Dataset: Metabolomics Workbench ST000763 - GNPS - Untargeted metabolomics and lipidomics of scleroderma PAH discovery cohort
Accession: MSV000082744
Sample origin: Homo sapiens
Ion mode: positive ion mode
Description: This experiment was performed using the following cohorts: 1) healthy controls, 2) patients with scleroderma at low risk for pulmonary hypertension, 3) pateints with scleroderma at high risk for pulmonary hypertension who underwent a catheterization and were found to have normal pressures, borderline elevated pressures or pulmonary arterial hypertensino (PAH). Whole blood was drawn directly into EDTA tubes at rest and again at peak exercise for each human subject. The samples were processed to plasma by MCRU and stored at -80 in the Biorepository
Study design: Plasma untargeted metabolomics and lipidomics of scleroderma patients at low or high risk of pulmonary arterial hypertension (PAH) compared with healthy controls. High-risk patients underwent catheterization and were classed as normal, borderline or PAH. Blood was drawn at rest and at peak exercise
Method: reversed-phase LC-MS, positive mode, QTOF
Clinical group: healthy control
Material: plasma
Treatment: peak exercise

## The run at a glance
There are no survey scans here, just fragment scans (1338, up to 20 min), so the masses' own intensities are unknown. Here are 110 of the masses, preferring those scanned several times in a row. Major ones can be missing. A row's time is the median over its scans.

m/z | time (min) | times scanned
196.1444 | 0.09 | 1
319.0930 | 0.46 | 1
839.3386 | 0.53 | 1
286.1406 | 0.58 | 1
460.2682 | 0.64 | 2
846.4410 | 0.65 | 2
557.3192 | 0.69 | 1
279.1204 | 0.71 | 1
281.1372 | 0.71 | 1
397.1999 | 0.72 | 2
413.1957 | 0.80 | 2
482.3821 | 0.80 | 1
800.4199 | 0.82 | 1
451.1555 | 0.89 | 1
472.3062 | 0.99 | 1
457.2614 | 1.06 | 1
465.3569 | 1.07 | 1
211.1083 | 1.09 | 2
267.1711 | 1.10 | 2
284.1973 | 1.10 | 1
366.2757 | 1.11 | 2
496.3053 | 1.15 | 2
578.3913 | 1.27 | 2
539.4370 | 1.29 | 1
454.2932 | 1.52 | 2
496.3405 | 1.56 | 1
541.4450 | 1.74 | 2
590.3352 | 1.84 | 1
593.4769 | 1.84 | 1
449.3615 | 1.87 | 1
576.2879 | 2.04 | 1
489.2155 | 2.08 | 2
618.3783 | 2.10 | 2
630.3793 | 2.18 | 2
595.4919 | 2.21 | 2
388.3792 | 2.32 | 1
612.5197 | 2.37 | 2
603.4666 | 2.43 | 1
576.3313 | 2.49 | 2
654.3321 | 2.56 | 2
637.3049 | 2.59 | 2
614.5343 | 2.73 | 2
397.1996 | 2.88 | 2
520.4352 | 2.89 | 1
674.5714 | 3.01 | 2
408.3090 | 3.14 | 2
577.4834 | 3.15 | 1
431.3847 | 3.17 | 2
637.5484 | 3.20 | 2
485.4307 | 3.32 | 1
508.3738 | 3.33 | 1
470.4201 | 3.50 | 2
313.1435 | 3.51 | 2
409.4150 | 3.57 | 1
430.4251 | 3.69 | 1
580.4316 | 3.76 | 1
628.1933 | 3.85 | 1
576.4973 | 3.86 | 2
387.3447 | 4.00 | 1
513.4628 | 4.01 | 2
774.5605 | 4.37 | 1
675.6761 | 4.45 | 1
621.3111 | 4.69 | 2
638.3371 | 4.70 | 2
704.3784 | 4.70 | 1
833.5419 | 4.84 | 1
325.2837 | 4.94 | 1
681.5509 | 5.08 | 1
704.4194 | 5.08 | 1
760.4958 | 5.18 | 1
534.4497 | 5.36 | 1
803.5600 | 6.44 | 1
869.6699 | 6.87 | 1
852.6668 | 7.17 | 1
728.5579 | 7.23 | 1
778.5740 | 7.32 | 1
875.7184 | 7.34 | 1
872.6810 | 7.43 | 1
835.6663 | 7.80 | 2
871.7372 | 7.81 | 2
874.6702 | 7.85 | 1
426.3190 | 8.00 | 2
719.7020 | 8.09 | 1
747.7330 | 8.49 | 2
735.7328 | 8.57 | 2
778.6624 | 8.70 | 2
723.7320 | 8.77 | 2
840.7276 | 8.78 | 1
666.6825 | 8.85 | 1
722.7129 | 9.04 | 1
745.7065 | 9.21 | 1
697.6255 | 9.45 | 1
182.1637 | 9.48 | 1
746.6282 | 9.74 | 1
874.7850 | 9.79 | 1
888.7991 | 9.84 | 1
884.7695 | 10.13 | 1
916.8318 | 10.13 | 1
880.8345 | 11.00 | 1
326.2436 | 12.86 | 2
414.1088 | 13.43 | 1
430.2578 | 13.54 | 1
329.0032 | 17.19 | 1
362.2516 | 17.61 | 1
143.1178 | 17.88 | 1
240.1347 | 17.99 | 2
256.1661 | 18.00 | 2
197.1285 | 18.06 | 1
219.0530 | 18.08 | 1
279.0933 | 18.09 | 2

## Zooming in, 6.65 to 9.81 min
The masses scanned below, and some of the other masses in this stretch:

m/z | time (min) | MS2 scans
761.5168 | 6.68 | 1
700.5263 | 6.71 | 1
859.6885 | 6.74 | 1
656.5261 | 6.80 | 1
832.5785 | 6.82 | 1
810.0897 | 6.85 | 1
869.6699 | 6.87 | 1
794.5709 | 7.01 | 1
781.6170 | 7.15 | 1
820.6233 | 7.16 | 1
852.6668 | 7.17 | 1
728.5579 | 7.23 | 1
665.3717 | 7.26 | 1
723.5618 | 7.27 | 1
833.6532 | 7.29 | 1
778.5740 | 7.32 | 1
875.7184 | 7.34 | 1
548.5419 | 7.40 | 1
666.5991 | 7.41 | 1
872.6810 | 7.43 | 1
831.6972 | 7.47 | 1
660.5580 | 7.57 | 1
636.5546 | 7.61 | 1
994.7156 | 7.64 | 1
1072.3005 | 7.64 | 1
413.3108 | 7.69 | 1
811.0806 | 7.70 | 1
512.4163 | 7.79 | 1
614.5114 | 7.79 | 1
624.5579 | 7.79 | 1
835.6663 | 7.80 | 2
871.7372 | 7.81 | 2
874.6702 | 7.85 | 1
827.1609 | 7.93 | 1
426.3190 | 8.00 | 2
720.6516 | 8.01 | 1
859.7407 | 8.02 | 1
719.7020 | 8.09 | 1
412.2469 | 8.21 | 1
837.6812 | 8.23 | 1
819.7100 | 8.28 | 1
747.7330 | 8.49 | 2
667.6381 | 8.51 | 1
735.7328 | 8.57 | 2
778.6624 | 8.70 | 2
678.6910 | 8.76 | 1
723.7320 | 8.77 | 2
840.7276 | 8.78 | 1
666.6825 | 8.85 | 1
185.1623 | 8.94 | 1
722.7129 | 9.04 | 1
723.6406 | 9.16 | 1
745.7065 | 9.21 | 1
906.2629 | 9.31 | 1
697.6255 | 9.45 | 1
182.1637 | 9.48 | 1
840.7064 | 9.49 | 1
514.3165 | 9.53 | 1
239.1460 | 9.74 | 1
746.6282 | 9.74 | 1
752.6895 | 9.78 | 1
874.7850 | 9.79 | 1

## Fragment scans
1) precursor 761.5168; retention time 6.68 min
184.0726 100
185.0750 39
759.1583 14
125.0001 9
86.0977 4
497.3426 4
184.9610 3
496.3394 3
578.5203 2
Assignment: A weak lead: SM 38:8;O3, C43H73N2O7P, [M+H]+. This scan alone may not settle the call. Estimated probability 0.59.
Peaks: m/z 125.0001 C2H6O4P+ | m/z 184.0726 C5H15NO4P+

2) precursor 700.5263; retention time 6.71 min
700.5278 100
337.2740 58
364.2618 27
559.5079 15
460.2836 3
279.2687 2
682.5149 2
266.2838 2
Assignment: A weak lead: PE O-34:3, C39H74NO7P, [M+H]+. Estimated probability 0.58.
Peaks: m/z 337.2740 C21H37O3+ | m/z 460.2836 C23H43NO6P+ | m/z 559.5079 C37H67O3+ | m/z 700.5278 precursor

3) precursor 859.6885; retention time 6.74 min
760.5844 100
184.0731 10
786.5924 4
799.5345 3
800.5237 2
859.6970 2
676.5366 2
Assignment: C48H96N2O8P+; most likely C48H92NO8P as [M+NH4]+. No structure assigned. Estimated probability 0.73.
Peaks: m/z 184.0731 C5H15NO4P+ | m/z 760.5844 C42H83NO8P+ loss of C6H13N | m/z 859.6970 precursor

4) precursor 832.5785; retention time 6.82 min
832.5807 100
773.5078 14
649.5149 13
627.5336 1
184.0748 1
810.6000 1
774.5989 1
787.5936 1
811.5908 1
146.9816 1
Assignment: C46H84NNaO8P+; most likely C46H84NO8P as [M+Na]+. No structure assigned. Estimated probability 0.80.
Peaks: m/z 184.0748 C12H10NO+ | m/z 773.5078 C43H75NaO8P+ loss of C3H9N | m/z 832.5807 precursor

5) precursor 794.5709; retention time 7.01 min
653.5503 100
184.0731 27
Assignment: Composition C45H81NO8P+; not identified further. Estimated probability 0.99.
Peaks: m/z 184.0731 C5H15NO4P+ | m/z 653.5503 C43H73O4+

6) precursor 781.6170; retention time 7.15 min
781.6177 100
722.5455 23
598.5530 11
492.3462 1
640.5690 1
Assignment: C43H87N2NaO6P+; most likely C43H87N2O6P as [M+Na]+. No structure assigned. Estimated probability 0.96.
Peaks: m/z 722.5455 C40H78NNaO6P+ loss of C3H9N | m/z 781.6177 precursor

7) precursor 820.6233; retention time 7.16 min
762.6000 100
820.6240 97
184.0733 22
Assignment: Tentative composition C48H87NO7P+. This scan alone may not settle the call.

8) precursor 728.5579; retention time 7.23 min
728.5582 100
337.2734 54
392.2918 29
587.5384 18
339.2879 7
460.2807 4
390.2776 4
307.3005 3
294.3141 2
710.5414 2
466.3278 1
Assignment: A weak lead: PE O-36:3, C41H78NO7P, [M+H]+. Estimated probability 0.52.
Peaks: m/z 307.3005 C21H39O+ | m/z 337.2734 C21H37O3+ | m/z 339.2879 C21H39O3+ | m/z 392.2918 C20H43NO4P+ | m/z 460.2807 C23H43NO6P+ | m/z 587.5384 C39H71O3+ | m/z 728.5582 precursor

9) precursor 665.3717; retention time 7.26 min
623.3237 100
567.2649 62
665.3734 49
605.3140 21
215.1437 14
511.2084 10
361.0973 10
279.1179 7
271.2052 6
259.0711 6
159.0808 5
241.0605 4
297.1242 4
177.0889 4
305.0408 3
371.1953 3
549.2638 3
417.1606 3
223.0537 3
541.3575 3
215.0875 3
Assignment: Neutral losses: C3H6 to 623.3237.

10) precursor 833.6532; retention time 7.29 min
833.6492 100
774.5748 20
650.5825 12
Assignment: Lipid SM 42:3;O2 (C47H91N2O6P, [M+Na]+); chains and positions are not fixed. Estimated probability 1.00.
Peaks: m/z 774.5748 C44H82NNaO6P+ loss of C3H9N | m/z 833.6492 precursor

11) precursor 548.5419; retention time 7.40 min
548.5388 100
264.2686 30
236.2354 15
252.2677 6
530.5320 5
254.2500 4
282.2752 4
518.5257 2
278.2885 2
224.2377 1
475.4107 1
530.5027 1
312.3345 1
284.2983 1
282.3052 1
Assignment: Level 4: C36H70NO2+.
Peaks: m/z 224.2377 C15H30N+ | m/z 252.2677 C17H34N+ | m/z 264.2686 C18H34N+ | m/z 530.5320 C36H68NO+ loss of H2O | m/z 548.5388 precursor

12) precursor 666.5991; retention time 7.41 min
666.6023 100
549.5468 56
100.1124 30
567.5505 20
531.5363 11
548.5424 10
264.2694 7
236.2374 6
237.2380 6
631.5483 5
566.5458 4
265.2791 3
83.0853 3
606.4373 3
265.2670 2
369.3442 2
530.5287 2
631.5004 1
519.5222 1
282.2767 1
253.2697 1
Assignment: Tentative composition C41H80NO5+. This scan alone may not settle the call. Estimated probability 0.65.
Peaks: m/z 83.0853 C6H11+ | m/z 236.2374 C16H30N+ | m/z 264.2694 C18H34N+ | m/z 548.5424 C36H70NO2+ | m/z 567.5505 C40H71O+ | m/z 666.6023 precursor

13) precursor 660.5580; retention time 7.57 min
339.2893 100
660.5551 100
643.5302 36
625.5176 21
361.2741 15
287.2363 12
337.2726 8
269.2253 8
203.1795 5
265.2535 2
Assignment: Composition C39H75NNaO5+; not identified further. Another ion of the same compound would help confirm this. Estimated probability 0.97.
Peaks: m/z 203.1795 C15H23+ | m/z 361.2741 C23H37O3+ | m/z 643.5302 C39H72NaO5+ loss of NH3 | m/z 660.5551 precursor

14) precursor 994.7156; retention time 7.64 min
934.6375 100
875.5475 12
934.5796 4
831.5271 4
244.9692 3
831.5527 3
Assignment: Lipid Hex2Cer 42:2;O2 (C54H101NO13, [M+Na]+); chains and positions are not fixed. Another ion of the same compound would help confirm this. Estimated probability 0.92.

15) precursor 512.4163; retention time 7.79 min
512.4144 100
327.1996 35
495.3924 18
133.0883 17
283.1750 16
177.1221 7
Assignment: Tentative composition C26H58NO8+. Estimated probability 0.82.
Peaks: m/z 283.1750 C12H27O7+ | m/z 327.1996 C14H31O8+ | m/z 495.3924 C26H55O8+ loss of NH3 | m/z 512.4144 precursor

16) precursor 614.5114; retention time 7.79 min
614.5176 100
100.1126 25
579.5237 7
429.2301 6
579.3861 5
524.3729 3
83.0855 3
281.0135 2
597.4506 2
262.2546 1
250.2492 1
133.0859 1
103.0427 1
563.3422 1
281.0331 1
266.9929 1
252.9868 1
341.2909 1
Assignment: Fragments with one fitting formula: 100.1126 C6H14N+, 83.0855 C6H11+.

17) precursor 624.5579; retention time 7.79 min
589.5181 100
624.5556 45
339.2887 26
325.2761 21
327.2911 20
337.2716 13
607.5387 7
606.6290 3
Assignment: Composition C38H74NO5+; not identified further. Estimated probability 1.00.
Peaks: m/z 327.2911 C20H39O3+ | m/z 339.2887 C21H39O3+ | m/z 589.5181 C38H69O4+ loss of H2O + NH3 | m/z 624.5556 precursor

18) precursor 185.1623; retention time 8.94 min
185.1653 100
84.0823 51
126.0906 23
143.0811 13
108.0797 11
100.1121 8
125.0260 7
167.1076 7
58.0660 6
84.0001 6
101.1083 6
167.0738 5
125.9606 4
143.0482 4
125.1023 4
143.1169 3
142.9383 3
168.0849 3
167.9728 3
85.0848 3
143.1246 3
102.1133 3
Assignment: Not annotated.

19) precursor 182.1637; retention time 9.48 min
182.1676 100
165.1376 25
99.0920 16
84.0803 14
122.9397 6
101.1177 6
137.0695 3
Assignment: Neutral losses: NH3 to 165.1376. Fragments with one fitting formula: 99.0920 C5H11N2+, 84.0803 C5H10N+.

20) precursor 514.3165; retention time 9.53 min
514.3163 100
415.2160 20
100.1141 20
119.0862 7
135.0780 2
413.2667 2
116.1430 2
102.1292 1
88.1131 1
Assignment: Fragments with one fitting formula: 119.0862 C9H11+, 116.1430 C7H18N+.

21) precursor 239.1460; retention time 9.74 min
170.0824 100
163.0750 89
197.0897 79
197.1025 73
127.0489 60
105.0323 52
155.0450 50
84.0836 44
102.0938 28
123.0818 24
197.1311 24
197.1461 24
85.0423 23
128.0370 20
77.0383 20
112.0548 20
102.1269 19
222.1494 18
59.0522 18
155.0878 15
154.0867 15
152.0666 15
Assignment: Fragments with one fitting formula: 102.1269 C6H16N+, 77.0383 C6H5+.

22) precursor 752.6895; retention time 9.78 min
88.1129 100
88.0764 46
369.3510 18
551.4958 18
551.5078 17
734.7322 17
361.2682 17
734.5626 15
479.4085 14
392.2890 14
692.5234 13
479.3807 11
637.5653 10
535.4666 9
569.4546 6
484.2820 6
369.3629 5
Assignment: Fragments with one fitting formula: 88.1129 C5H14N+, 88.0764 C4H10NO+.

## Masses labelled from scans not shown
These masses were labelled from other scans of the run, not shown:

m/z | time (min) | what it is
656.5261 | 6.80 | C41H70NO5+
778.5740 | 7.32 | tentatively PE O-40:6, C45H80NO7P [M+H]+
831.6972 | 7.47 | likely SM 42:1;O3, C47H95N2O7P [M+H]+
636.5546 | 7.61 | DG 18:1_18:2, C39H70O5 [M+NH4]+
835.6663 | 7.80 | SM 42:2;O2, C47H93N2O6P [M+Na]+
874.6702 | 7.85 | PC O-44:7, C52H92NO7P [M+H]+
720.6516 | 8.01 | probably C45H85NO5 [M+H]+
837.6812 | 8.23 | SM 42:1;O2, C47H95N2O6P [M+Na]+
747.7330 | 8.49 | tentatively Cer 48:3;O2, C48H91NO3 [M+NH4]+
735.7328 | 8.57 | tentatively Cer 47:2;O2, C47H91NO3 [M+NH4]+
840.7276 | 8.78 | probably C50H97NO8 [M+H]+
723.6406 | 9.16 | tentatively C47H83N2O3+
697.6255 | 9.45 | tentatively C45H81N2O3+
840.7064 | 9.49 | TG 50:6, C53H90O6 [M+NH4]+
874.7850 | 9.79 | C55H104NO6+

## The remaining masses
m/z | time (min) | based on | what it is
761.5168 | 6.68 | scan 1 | tentatively SM 38:8;O3, C43H73N2O7P [M+H]+
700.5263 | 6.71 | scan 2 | tentatively PE O-34:3, C39H74NO7P [M+H]+
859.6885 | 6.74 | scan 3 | probably C48H92NO8P [M+NH4]+
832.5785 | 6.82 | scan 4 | probably C46H84NO8P [M+Na]+
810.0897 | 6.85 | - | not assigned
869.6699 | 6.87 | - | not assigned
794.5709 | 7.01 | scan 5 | C45H81NO8P+
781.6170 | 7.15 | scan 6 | probably C43H87N2O6P [M+Na]+
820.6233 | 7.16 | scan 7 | tentatively C48H87NO7P+
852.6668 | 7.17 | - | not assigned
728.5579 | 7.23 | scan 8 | tentatively PE O-36:3, C41H78NO7P [M+H]+
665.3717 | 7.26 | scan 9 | not assigned
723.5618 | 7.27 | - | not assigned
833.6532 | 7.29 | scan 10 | SM 42:3;O2, C47H91N2O6P [M+Na]+
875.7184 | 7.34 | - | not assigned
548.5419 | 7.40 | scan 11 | C36H70NO2+
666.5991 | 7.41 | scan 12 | tentatively C41H80NO5+
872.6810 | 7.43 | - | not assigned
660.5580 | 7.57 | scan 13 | probably C39H75NNaO5+
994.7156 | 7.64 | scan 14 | likely Hex2Cer 42:2;O2, C54H101NO13 [M+Na]+
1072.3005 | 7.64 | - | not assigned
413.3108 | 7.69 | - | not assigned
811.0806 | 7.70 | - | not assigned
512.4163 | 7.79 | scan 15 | tentatively C26H58NO8+
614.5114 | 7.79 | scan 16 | not assigned
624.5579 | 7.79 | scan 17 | C38H74NO5+
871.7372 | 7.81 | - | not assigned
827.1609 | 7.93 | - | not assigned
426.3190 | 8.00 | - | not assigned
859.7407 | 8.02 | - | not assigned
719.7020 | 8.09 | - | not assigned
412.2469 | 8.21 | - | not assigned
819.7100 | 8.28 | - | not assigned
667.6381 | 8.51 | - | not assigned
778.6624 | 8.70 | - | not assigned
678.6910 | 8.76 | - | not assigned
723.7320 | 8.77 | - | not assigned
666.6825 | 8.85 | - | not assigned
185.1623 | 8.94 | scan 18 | not assigned
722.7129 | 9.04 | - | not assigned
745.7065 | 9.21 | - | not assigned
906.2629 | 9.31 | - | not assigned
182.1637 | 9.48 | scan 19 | not assigned
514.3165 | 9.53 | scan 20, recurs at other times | not assigned (perhaps background, or a peak's tail)
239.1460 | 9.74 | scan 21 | not assigned
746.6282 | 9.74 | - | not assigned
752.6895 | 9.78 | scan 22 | not assigned